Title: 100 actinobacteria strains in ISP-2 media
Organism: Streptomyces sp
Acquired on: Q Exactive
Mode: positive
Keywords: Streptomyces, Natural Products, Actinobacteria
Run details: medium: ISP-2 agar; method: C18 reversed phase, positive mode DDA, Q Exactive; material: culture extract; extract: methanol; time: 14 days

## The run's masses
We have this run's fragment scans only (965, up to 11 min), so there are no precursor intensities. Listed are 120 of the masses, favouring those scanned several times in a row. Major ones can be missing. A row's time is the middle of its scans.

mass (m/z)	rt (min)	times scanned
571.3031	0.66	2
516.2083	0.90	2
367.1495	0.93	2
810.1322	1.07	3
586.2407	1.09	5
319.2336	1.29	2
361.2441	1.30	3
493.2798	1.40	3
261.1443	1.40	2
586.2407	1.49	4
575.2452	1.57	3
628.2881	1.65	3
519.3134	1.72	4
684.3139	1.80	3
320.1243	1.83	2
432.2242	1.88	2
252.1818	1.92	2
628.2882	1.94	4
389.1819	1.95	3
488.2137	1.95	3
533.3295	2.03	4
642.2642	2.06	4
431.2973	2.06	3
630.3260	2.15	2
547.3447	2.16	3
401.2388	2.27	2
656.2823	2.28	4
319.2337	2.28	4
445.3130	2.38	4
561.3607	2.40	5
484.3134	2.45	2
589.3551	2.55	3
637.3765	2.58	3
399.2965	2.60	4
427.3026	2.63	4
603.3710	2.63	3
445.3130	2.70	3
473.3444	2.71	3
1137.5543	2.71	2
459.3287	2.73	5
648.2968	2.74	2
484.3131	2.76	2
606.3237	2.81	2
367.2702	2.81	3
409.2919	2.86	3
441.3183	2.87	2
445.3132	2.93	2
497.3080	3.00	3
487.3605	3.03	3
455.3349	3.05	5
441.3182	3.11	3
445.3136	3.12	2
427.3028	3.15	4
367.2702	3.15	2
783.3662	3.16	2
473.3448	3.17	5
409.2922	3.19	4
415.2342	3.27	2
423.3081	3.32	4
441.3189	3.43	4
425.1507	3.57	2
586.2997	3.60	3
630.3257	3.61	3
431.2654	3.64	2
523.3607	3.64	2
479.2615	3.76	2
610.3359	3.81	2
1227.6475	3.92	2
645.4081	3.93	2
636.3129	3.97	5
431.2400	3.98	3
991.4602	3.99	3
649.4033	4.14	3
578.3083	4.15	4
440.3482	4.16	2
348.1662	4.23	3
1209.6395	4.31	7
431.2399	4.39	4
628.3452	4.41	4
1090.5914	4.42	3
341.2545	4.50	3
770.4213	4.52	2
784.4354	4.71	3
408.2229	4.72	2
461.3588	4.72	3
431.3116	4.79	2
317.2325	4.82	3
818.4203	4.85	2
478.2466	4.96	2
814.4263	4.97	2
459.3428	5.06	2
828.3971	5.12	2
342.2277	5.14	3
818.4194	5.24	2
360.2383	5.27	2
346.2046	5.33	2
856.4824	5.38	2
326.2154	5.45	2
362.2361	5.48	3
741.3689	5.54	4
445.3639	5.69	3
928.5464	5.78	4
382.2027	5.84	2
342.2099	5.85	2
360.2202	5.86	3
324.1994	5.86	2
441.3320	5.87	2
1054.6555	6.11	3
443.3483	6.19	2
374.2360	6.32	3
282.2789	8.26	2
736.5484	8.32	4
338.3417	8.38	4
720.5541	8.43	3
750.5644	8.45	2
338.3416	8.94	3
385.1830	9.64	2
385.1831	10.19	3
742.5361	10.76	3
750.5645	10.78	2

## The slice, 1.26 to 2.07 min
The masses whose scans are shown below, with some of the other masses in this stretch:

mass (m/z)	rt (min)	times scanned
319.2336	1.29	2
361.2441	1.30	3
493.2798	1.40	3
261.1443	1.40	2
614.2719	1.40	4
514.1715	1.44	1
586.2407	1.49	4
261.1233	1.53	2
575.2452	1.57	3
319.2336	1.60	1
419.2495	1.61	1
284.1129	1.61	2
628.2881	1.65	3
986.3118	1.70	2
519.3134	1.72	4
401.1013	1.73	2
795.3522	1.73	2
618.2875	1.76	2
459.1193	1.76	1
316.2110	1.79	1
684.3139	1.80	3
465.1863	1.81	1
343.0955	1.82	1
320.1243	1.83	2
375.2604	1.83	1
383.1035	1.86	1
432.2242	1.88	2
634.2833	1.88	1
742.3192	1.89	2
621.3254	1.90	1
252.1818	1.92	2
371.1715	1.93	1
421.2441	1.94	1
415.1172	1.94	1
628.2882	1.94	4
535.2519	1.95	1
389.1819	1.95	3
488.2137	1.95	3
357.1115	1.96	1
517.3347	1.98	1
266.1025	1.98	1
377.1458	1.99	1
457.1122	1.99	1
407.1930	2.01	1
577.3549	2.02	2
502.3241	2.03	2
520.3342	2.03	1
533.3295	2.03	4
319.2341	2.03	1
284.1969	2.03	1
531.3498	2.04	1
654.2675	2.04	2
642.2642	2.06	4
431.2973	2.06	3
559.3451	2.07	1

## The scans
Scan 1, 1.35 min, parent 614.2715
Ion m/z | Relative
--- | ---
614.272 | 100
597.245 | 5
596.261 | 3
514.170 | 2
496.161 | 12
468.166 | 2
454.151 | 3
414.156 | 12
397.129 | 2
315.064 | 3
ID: Neutral losses: NH3 to 597.245, H2O to 596.261. Ranked ion formulas (unconfirmed): C31H40N3O10+, score 0.35. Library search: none.

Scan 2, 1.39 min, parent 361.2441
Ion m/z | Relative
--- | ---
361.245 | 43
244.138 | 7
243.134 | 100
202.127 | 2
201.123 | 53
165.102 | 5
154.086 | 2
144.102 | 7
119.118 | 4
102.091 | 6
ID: Likely CC(=O)N(O)CCCCCNC(=O)CCC(=O)N(O)CCCCCN (C16H32N4O5, [M+H]+). Estimated probability 0.76. Likely class: Fatty Acyls.
Peak assignments: 102.091: C5H12NO+; 119.118: C5H15N2O+; 144.102: C7H14NO2+; 165.102: C9H13N2O+; 201.123: C9H17N2O3+; 243.134: C11H19N2O4+; 361.245: precursor
Ranked candidates for C16H32N4O5 [M+H]+: CC(=O)N(O)CCCCCNC(=O)CCC(=O)N(O)CCCCCN, p=76%; not listed, p=24%

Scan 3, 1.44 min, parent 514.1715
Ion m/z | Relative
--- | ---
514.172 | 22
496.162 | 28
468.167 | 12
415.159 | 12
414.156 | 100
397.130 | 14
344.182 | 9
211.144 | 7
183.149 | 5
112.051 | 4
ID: Neutral losses: H2O to 496.162, CH2O2 to 468.167. No confident formula. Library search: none.

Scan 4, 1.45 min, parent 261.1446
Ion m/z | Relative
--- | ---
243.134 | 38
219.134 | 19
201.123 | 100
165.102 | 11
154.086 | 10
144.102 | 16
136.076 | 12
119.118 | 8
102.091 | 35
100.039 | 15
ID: C11H21N2O5+; most likely C11H20N2O5 as [M+H]+. No structure assigned. Estimated probability 0.98.
Peak assignments: 100.039: C4H6NO2+; 102.091: C5H12NO+; 119.118: C5H15N2O+; 136.076: C8H10NO+; 144.102: C7H14NO2+; 154.086: C8H12NO2+; 165.102: C9H13N2O+; 201.123: C9H17N2O3+; 219.134: C9H19N2O4+; 243.134: C11H19N2O4+
Ranked candidates for C11H20N2O5 [M+H]+: CC(=O)N(O)CCCCCNC(=O)CCC(=O)O (in silico), p=20%; not listed, p=80%

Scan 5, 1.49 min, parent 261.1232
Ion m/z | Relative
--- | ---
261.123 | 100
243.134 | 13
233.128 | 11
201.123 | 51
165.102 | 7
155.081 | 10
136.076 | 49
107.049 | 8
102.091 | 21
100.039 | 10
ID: Composition C14H17N2O3+; not identified further. Estimated probability 1.00.
Peak assignments: 100.039: C4H6NO2+; 102.091: C5H12NO+; 107.049: C7H7O+; 136.076: C8H10NO+; 155.081: C7H11N2O2+; 165.102: C9H13N2O+; 233.128: C13H17N2O2+; 261.123: precursor

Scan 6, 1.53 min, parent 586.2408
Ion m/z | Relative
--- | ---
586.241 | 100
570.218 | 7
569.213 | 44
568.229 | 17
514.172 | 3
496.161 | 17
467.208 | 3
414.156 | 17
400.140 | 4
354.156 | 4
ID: Neutral losses: NH3 to 569.213, H2O to 568.229. Ranked ion formulas (unconfirmed): C29H36N3O10+, score 0.23. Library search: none.

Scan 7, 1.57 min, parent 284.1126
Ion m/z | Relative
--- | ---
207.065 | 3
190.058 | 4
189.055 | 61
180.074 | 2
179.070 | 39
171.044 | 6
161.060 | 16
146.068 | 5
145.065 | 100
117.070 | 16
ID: C13H18NO6+; most likely C13H14O6 as [M+NH4]+. No structure assigned. Estimated probability 0.96.
Peak assignments: 117.070: C9H9+; 145.065: C10H9O+; 161.060: C10H9O2+; 171.044: C11H7O2+; 179.070: C10H11O3+; 189.055: C11H9O3+

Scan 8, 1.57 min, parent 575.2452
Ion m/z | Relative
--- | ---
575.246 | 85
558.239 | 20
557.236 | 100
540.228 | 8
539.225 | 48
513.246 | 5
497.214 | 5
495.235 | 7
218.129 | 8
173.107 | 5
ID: Formula only (level 4): C28H28F2N10O2, [M+H]+.
Peak assignments: 497.214: C25H25N10O2+; 513.246: C26H29N10O2+; 539.225: C28H25F2N10+; 557.236: C28H27F2N10O+; 575.246: precursor

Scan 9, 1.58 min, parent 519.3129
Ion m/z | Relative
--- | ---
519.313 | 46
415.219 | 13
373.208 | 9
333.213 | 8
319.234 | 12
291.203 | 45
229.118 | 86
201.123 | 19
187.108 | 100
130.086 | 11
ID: C22H43N6O8+; most likely C22H42N6O8 as [M+H]+. No structure assigned. Estimated probability 0.99.
Peak assignments: 130.086: C6H12NO2+; 187.108: C8H15N2O3+; 201.123: C9H17N2O3+; 229.118: C10H17N2O4+; 291.203: C12H27N4O4+; 319.234: C14H31N4O4+; 333.213: C14H29N4O5+; 373.208: C16H29N4O6+; 415.219: C18H31N4O7+; 519.313: precursor

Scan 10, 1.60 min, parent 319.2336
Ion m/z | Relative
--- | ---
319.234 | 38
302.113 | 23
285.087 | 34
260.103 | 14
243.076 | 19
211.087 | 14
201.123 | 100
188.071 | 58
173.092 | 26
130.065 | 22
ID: Composition C14H31N4O4+; not identified further. A better scan would help confirm this.

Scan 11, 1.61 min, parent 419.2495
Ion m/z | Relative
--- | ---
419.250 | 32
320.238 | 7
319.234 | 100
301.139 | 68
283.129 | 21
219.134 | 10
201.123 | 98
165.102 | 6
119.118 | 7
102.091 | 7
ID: Tentatively bisucaberin B, NCCCCCN(O)C(=O)CCC(=O)NCCCCCN(O)C(=O)CCC(=O)O (C18H34N4O7, [M+H]+). Estimated probability 0.60.
Peak assignments: 102.091: C5H12NO+; 119.118: C5H15N2O+; 165.102: C9H13N2O+; 201.123: C9H17N2O3+; 219.134: C9H19N2O4+; 301.139: C13H21N2O6+; 319.234: C14H31N4O4+; 419.250: precursor
Ranked candidates for C18H34N4O7 [M+H]+: bisucaberin B, NCCCCCN(O)C(=O)CCC(=O)NCCCCCN(O)C(=O)CCC(=O)O, p=60%; not listed, p=40%

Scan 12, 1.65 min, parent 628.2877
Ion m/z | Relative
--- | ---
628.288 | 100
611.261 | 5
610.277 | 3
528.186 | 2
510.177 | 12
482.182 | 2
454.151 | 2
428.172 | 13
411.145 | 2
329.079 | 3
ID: Neutral losses: NH3 to 611.261, H2O to 610.277. Ranked ion formulas (unconfirmed): C32H42N3O10+, score 0.24. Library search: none.

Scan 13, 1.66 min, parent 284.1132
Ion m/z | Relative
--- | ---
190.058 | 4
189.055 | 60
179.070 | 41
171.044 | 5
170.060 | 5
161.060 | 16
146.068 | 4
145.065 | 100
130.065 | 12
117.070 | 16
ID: C13H18NO6+; most likely C13H14O6 as [M+NH4]+. No structure assigned. Estimated probability 0.96.
Peak assignments: 117.070: C9H9+; 145.065: C10H9O+; 161.060: C10H9O2+; 170.060: C11H8NO+; 171.044: C11H7O2+; 179.070: C10H11O3+; 189.055: C11H9O3+

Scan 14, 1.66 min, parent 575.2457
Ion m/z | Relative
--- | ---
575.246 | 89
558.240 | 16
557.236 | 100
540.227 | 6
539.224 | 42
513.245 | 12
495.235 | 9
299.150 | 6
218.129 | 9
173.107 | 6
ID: Formula only (level 4): C25H29F3N10O3, [M+H]+.
Peak assignments: 539.224: C25H26F3N10O+; 557.236: C25H28F3N10O2+; 575.246: precursor

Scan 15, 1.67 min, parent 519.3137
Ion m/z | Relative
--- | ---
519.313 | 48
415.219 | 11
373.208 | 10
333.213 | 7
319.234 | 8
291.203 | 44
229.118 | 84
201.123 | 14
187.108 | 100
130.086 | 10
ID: C22H43N6O8+; most likely C22H42N6O8 as [M+H]+. No structure assigned. Estimated probability 0.99. Likely class: Fatty Acyls.
Peak assignments: 130.086: C6H12NO2+; 187.108: C8H15N2O3+; 201.123: C9H17N2O3+; 229.118: C10H17N2O4+; 291.203: C12H27N4O4+; 319.234: C14H31N4O4+; 333.213: C14H29N4O5+; 373.208: C16H29N4O6+; 415.219: C18H31N4O7+; 519.313: precursor

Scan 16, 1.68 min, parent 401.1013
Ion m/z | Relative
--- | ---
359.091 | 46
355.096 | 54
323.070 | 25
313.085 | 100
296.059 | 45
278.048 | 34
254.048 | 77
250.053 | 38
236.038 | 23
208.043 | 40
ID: C16H21N2O8S+; most likely C16H20N2O8S as [M+H]+. No structure assigned. Estimated probability 1.00.
Peak assignments: 208.043: C10H10NO2S+; 236.038: C11H10NO3S+; 250.053: C12H12NO3S+; 254.048: C11H12NO4S+; 278.048: C13H12NO4S+; 296.059: C13H14NO5S+; 313.085: C13H17N2O5S+; 323.070: C14H15N2O5S+; 355.096: C15H19N2O6S+; 359.091: C14H19N2O7S+
Ranked candidates for C16H20N2O8S [M+H]+: CC(=O)NC(CSc1cc(CC(NC(C)=O)C(=O)O)cc(O)c1O)C(=O)O (in silico), p=7%; CC(=O)NC(CSc1c(CC(NC(C)=O)C(=O)O)ccc(O)c1O)C(=O)O (in silico), p=3%; not listed, p=90%

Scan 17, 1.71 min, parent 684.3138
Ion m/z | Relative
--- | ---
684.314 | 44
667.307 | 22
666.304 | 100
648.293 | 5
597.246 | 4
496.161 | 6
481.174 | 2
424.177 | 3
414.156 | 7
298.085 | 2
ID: Level 4: C34H40F3N7O5 | [M+H]+.
Peak assignments: 496.161: C25H21F3N5O3+; 648.293: C34H37F3N7O3+; 666.304: C34H39F3N7O4+; 684.314: precursor

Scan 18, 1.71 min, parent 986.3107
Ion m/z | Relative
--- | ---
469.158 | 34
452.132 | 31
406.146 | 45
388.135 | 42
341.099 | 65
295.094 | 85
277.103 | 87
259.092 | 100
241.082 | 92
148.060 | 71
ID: Tentatively Nc1nc2ncc(CN(C=O)c3ccc(C(=O)NC(CCC(=O)NC(CCC(=O)NC(CCC(=O)NC(CCC(=O)NC(CCC(=O)O)C(=O)O)C(=O)O)C(=O)O)C(=O)O)C(=O)O)cc3)nc2c(=O)[nH]1 or a related isomer (C40H47N11O19, [M+H]+). Estimated probability 0.52.
Peak assignments: 148.060: C5H10NO4+; 241.082: C10H13N2O5+
Ranked candidates for C40H47N11O19 [M+H]+: Nc1nc2ncc(CN(C=O)c3ccc(C(=O)NC(CCC(=O)NC(CCC(=O)NC(CCC(=O)NC(CCC(=O)NC(CCC(=O)O)C(=O)O)C(=O)O)C(=O)O)C(=O)O)C(=O)O)cc3)nc2c(=O)[nH]1, p=16%; not listed, p=84%

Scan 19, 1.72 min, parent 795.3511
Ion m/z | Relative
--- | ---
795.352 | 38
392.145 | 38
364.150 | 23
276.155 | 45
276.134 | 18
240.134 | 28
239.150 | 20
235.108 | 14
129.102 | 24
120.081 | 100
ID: C34H51N8O14+; most likely C34H50N8O14 as [M+H]+. No structure assigned. Estimated probability 0.99.
Peak assignments: 120.081: C8H10N+; 129.102: C6H13N2O+; 235.108: C12H15N2O3+; 240.134: C11H18N3O3+; 276.134: C14H18N3O3+; 795.352: precursor

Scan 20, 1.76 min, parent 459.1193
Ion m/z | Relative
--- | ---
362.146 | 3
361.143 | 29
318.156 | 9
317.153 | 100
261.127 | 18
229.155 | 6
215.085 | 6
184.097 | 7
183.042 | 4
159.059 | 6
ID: C15H28N2O10PS+; most likely C15H27N2O10PS as [M+H]+. No structure assigned. Estimated probability 0.91.
Peak assignments: 159.059: C6H11N2OS+; 184.097: C9H14NO3+; 215.085: C9H15N2O2S+; 229.155: C11H21N2O3+; 261.127: C11H21N2O3S+; 317.153: C14H25N2O4S+; 361.143: C15H25N2O6S+
Ranked candidates for C15H27N2O10PS [M+H]+: CC(C(=O)O)C(=O)SCCNC(=O)CCNC(=O)C(O)C(C)(C)COP(=O)(O)O, p=17%; not listed, p=83%

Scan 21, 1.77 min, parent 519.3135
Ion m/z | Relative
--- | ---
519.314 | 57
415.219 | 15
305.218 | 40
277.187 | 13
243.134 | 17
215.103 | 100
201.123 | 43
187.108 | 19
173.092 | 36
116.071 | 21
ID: C22H43N6O8+; most likely C22H42N6O8 as [M+H]+. No structure assigned. Estimated probability 0.97.
Peak assignments: 116.071: C5H10NO2+; 173.092: C7H13N2O3+; 187.108: C8H15N2O3+; 201.123: C9H17N2O3+; 277.187: C11H25N4O4+; 305.218: C13H29N4O4+; 415.219: C18H31N4O7+; 519.314: precursor

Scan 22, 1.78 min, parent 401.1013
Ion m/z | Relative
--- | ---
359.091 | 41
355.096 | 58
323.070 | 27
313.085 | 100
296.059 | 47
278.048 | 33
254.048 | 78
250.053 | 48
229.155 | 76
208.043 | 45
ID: C16H21N2O8S+; most likely C16H20N2O8S as [M+H]+. No structure assigned. Estimated probability 0.98.
Peak assignments: 208.043: C10H10NO2S+; 250.053: C12H12NO3S+; 254.048: C11H12NO4S+; 278.048: C13H12NO4S+; 296.059: C13H14NO5S+; 313.085: C13H17N2O5S+; 323.070: C14H15N2O5S+; 355.096: C15H19N2O6S+; 359.091: C14H19N2O7S+
Ranked candidates for C16H20N2O8S [M+H]+: CC(=O)NC(CSc1cc(CC(NC(C)=O)C(=O)O)cc(O)c1O)C(=O)O (in silico), p=7%; CC(=O)NC(CSc1c(CC(NC(C)=O)C(=O)O)ccc(O)c1O)C(=O)O (in silico), p=3%; not listed, p=90%

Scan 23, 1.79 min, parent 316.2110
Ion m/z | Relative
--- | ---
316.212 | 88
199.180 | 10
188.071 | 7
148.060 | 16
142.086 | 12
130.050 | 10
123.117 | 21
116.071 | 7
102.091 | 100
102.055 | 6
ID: Tentative composition C16H30NO5+. Estimated probability 0.84.
Peak assignments: 102.055: C4H8NO2+; 102.091: C5H12NO+; 116.071: C5H10NO2+; 123.117: C9H15+; 130.050: C5H8NO3+; 142.086: C7H12NO2+; 148.060: C5H10NO4+; 316.212: precursor
Ranked candidates for C16H29NO5 [M+H]+: CC1(C)CC(OC(=O)CCCC(=O)O)CC(C)(C)N1CCO (in silico), p=12%; not listed, p=88%

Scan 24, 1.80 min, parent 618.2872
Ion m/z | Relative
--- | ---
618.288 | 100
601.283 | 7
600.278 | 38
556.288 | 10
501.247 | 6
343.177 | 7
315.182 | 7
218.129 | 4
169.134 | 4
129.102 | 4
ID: Neutral losses: H2O to 600.278. Ranked ion formulas (unconfirmed): C27H44N3O13+, score 0.17. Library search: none.

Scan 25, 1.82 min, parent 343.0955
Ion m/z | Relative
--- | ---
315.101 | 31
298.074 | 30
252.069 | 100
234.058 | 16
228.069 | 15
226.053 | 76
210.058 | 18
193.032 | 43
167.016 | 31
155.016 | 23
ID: C14H19N2O6S+; most likely C14H18N2O6S as [M+H]+. No structure assigned. Estimated probability 0.98.
Peak assignments: 155.016: C7H7O2S+; 167.016: C8H7O2S+; 193.032: C10H9O2S+; 210.058: C10H12NO2S+; 226.053: C10H12NO3S+; 228.069: C10H14NO3S+; 234.058: C12H12NO2S+; 252.069: C12H14NO3S+; 298.074: C13H16NO5S+; 315.101: C13H19N2O5S+
Ranked candidates for C14H18N2O6S [M+H]+: CC(=O)NCCc1cc(O)c(O)c(SCC(NC=O)C(=O)O)c1 (in silico), p=13%; CC(=O)NC(CSc1cc(CCNC=O)cc(O)c1O)C(=O)O (in silico), p=5%; not listed, p=82%

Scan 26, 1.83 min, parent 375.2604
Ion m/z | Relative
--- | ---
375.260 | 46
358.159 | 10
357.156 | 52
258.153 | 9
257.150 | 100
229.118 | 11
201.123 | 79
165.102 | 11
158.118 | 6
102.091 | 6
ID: Low-mass fragments fit 158.118 C8H16NO2+. No confident formula. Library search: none.

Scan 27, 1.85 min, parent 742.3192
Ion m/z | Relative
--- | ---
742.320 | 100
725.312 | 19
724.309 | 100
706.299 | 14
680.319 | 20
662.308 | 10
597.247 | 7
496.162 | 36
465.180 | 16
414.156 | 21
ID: Neutral losses: H2O to 724.309, 2 H2O to 706.299. Ranked ion formulas (unconfirmed): C38H52N3O8S2+, score 0.13. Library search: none.

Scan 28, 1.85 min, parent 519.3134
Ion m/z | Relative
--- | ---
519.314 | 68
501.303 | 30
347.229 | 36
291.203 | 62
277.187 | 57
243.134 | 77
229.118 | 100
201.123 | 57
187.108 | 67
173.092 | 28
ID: C22H43N6O8+; most likely C22H42N6O8 as [M+H]+. No structure assigned. Estimated probability 0.99.
Peak assignments: 173.092: C7H13N2O3+; 187.108: C8H15N2O3+; 201.123: C9H17N2O3+; 277.187: C11H25N4O4+; 291.203: C12H27N4O4+; 347.229: C15H31N4O5+; 501.303: C22H41N6O7+; 519.314: precursor
Ranked candidates for C22H42N6O8 [M+H]+: CC(=O)N(O)CCCCNC(=O)CCC(=O)N(O)CCCCCNC(=O)CCC(=O)N(O)CCCN (in silico), p=13%; NCCCN(O)C(=O)CCC(=O)NCCCCCN(O)C(=O)CCC(=O)NCCCCCN(O)C=O (in silico), p=4%; not listed, p=83%

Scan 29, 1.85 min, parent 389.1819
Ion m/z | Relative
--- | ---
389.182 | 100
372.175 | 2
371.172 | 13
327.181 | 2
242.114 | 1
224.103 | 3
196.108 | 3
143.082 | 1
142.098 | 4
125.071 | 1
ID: Composition C19H25N4O5+; not identified further. Estimated probability 0.96.
Peak assignments: 125.071: C6H9N2O+; 142.098: C6H12N3O+; 143.082: C6H11N2O2+; 196.108: C9H14N3O2+; 224.103: C10H14N3O3+; 242.114: C10H16N3O4+; 327.181: C18H23N4O2+; 371.172: C19H23N4O4+; 389.182: precursor

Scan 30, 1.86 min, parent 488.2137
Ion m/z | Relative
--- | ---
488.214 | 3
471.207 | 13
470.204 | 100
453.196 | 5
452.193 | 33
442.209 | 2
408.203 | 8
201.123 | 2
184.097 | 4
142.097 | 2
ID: C23H30N5O7+; most likely C23H29N5O7 as [M+H]+. No structure assigned. A better scan would help confirm this. Estimated probability 0.79.
Peak assignments: 184.097: C9H14NO3+; 452.193: C23H26N5O5+; 470.204: C23H28N5O6+; 488.214: precursor

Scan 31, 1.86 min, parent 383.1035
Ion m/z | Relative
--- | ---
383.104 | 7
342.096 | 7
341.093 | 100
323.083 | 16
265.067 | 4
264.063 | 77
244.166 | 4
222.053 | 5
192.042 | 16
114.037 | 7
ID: Neutral losses: C2H2O to 341.093, C2H4O2 to 323.083. No confident formula. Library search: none.

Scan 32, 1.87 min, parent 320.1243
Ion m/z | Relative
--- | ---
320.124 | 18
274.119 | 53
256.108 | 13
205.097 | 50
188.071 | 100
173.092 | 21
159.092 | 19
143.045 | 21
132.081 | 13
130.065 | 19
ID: Tentatively aspartyltryptophan, NC(CC(=O)O)C(=O)NC(Cc1c[nH]c2ccccc12)C(=O)O or a related isomer (C15H17N3O5, [M+H]+). Estimated probability 0.55.
Peak assignments: 130.065: C9H8N+; 132.081: C9H10N+; 143.045: C5H7N2O3+; 159.092: C10H11N2+; 173.092: C7H13N2O3+; 188.071: C11H10NO2+; 205.097: C11H13N2O2+; 256.108: C14H14N3O2+; 274.119: C14H16N3O3+; 320.124: precursor

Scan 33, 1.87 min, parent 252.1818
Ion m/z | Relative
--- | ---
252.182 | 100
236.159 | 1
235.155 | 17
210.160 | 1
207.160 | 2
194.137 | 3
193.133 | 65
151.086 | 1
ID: Composition C12H22N5O+; not identified further. Estimated probability 0.99.
Peak assignments: 193.133: C11H17N2O+; 235.155: C12H19N4O+; 252.182: precursor

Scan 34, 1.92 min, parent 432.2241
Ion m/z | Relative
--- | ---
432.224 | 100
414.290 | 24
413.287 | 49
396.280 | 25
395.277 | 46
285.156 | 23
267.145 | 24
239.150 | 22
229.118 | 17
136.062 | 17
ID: Tentative composition C21H30N5O5+. A better scan would help confirm this.

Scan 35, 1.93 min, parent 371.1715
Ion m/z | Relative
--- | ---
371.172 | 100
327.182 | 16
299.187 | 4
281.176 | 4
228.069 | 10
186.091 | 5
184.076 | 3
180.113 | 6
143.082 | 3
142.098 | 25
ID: Composition C19H23N4O4+; not identified further. This ion alone may not settle the call. Estimated probability 0.93.
Peak assignments: 142.098: C6H12N3O+; 143.082: C6H11N2O2+; 180.113: C9H14N3O+; 184.076: C12H10NO+; 186.091: C12H12NO+; 281.176: C17H21N4+; 299.187: C17H23N4O+; 327.182: C18H23N4O2+; 371.172: precursor

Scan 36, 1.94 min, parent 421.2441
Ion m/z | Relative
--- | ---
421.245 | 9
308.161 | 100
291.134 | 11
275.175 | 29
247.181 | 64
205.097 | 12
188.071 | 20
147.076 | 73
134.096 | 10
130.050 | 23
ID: C21H33N4O5+; most likely C21H32N4O5 as [M+H]+. No structure assigned. Estimated probability 0.96.
Peak assignments: 130.050: C5H8NO3+; 134.096: C9H12N+; 147.076: C5H11N2O3+; 188.071: C11H10NO2+; 205.097: C11H13N2O2+; 247.181: C15H23N2O+; 275.175: C16H23N2O2+; 291.134: C15H19N2O4+; 308.161: C15H22N3O4+; 421.245: precursor

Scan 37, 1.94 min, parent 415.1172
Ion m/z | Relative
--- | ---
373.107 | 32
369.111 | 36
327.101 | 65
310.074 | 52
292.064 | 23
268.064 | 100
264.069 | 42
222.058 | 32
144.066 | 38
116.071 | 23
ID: Neutral losses: C2H2O to 373.107, CH2O2 to 369.111. Ranked ion formulas (unconfirmed): C17H23N2O8S+, score 0.64. If right, neutral C17H22N2O8S, [M+H]+. If C17H23N2O8S+: assigned product ions: 373.107 C15H21N2O7S+, 369.111 C16H21N2O6S+, 327.101 C14H19N2O5S+, 310.074 C14H16NO5S+, 292.064 C14H14NO4S+, 268.064 C12H14NO4S+, 264.069 C13H14NO3S+, 222.058 C11H12NO2S+, 144.066 C6H10NO3+, 116.071 C5H10NO2+. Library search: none.

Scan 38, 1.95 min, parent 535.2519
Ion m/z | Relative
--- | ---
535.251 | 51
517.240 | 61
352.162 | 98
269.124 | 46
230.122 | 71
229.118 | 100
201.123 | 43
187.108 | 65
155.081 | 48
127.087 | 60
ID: Neutral losses: H2O to 517.240. No confident formula. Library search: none.

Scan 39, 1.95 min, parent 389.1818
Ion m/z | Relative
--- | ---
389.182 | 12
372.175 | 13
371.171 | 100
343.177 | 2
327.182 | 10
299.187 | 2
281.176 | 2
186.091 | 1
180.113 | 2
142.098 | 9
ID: Composition C19H25N4O5+; not identified further. Estimated probability 0.96.
Peak assignments: 142.098: C6H12N3O+; 327.182: C18H23N4O2+; 371.171: C19H23N4O4+; 389.182: precursor

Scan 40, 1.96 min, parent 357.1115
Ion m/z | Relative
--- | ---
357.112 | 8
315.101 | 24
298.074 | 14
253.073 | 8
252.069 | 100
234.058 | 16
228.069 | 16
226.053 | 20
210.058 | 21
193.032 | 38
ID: C15H21N2O6S+; most likely C15H20N2O6S as [M+H]+. No structure assigned. Estimated probability 0.99.
Peak assignments: 193.032: C10H9O2S+; 210.058: C10H12NO2S+; 226.053: C10H12NO3S+; 228.069: C10H14NO3S+; 234.058: C12H12NO2S+; 252.069: C12H14NO3S+; 298.074: C13H16NO5S+; 315.101: C13H19N2O5S+; 357.112: precursor

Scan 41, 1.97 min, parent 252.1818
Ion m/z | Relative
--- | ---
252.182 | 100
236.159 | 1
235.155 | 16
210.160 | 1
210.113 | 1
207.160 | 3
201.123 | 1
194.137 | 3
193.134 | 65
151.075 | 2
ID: C12H22N5O+; most likely C12H21N5O as [M+H]+. No structure assigned. Estimated probability 0.98.
Peak assignments: 193.134: C11H17N2O+; 207.160: C11H19N4+; 235.155: C12H19N4O+; 252.182: precursor
Ranked candidates for C12H21N5O [M+H]+: Arglecin, CC(C)Cc1ncc(CCCNC(=N)N)[nH]c1=O, p=21%; CC(C)C1C(=O)C(CCCNC(=N)N)=NC=C1N, p=8%; C=C1NC(CCCN=C(N)N)C(=O)N2CCCC12 (in silico), p=3%; not listed, p=68%

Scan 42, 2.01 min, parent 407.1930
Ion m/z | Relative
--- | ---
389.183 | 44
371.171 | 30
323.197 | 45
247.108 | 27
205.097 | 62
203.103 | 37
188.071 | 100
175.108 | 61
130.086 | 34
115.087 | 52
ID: Tentatively CC(O)C(N)C(=O)NC(C(=O)NC(Cc1c[nH]c2ccccc12)C(=O)O)C(C)O or a related isomer (C19H26N4O6, [M+H]+). Estimated probability 0.63.
Peak assignments: 115.087: C5H11N2O+; 130.086: C6H12NO2+; 175.108: C7H15N2O3+; 188.071: C11H10NO2+; 203.103: C8H15N2O4+; 205.097: C11H13N2O2+; 247.108: C13H15N2O3+; 323.197: C17H27N2O4+; 371.171: C19H23N4O4+; 389.183: C19H25N4O5+

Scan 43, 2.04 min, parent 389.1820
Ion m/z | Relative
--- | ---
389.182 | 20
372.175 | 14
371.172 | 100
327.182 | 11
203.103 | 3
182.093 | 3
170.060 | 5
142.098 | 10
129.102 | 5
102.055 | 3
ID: Appears at about the same time as scan 42, and the two masses fit one molecule, C19H26N4O6, as [M+H]+ there and [M+H-H2O]+ here. That would make the ion C19H25N4O5+.
Peak assignments: 129.102: C6H13N2O+; 142.098: C6H12N3O+; 170.060: C11H8NO+; 327.182: C18H23N4O2+; 371.172: C19H23N4O4+; 389.182: precursor

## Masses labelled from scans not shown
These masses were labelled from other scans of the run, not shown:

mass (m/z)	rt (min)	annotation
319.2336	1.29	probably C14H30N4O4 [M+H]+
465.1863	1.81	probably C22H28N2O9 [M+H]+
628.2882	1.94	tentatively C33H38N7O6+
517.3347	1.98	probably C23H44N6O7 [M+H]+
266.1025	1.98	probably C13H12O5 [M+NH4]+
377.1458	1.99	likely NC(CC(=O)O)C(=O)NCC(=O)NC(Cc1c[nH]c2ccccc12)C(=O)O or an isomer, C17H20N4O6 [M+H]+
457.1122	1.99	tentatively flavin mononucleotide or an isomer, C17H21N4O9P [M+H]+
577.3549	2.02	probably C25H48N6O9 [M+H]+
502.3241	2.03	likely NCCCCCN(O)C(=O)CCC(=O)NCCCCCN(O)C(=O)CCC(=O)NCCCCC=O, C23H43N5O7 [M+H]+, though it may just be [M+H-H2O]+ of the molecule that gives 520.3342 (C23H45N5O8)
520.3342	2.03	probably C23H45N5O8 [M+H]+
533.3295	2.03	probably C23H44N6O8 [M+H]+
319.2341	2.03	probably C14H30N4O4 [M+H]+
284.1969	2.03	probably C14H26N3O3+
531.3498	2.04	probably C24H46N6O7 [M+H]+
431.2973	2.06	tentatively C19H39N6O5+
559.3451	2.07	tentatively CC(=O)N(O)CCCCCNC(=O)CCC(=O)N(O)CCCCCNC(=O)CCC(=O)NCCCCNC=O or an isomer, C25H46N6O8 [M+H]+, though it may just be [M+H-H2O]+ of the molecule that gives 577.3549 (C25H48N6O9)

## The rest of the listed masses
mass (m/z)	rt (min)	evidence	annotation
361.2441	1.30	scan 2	likely CC(=O)N(O)CCCCCNC(=O)CCC(=O)N(O)CCCCCN, C16H32N4O5 [M+H]+
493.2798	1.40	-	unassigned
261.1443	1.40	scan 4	probably C11H20N2O5 [M+H]+
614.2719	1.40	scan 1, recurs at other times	unassigned (perhaps background, or a peak's tail)
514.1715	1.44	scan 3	unassigned
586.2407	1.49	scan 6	unassigned
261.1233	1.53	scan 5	C14H17N2O3+
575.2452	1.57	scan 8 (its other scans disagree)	probably C28H28F2N10O2 [M+H]+
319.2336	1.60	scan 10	probably C14H31N4O4+
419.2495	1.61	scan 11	tentatively bisucaberin B, C18H34N4O7 [M+H]+
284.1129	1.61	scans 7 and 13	probably C13H14O6 [M+NH4]+
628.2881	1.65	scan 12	unassigned
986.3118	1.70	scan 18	tentatively Nc1nc2ncc(CN(C=O)c3ccc(C(=O)NC(CCC(=O)NC(CCC(=O)NC(CCC(=O)NC(CCC(=O)NC(CCC(=O)O)C(=O)O)C(=O)O)C(=O)O)C(=O)O)C(=O)O)cc3)nc2c(=O)[nH]1 or an isomer, C40H47N11O19 [M+H]+
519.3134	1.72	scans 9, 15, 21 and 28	probably C22H42N6O8 [M+H]+
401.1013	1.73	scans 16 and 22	probably C16H20N2O8S [M+H]+
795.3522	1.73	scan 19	probably C34H50N8O14 [M+H]+
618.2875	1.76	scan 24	unassigned
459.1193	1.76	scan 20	probably C15H27N2O10PS [M+H]+
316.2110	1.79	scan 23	tentatively C16H30NO5+
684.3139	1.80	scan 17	probably C34H40F3N7O5 [M+H]+
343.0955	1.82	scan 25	probably C14H18N2O6S [M+H]+
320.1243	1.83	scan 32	tentatively aspartyltryptophan or an isomer, C15H17N3O5 [M+H]+
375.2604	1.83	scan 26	unassigned
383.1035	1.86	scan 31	unassigned
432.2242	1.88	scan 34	tentatively C21H30N5O5+
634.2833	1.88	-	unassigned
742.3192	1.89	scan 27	unassigned
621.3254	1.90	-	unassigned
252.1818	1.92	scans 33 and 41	probably C12H21N5O [M+H]+
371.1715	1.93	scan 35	probably C19H23N4O4+
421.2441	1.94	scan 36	probably C21H32N4O5 [M+H]+
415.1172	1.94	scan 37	unassigned
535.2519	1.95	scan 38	unassigned
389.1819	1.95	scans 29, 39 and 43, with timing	probably [M+H-H2O]+ of the molecule that gives 407.1930 (C19H26N4O6)
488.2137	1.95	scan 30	probably C23H29N5O7 [M+H]+
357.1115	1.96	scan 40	probably C15H20N2O6S [M+H]+
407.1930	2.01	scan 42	tentatively CC(O)C(N)C(=O)NC(C(=O)NC(Cc1c[nH]c2ccccc12)C(=O)O)C(C)O or an isomer, C19H26N4O6 [M+H]+
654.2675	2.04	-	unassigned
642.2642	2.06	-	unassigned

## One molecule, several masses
- At 2.01 min, 2 masses probably come from one molecule, tentatively CC(O)C(N)C(=O)NC(C(=O)NC(Cc1c[nH]c2ccccc12)C(=O)O)C(C)O or an isomer (C19H26N4O6): 407.1930 [M+H]+ and 389.1819 [M+H-H2O]+.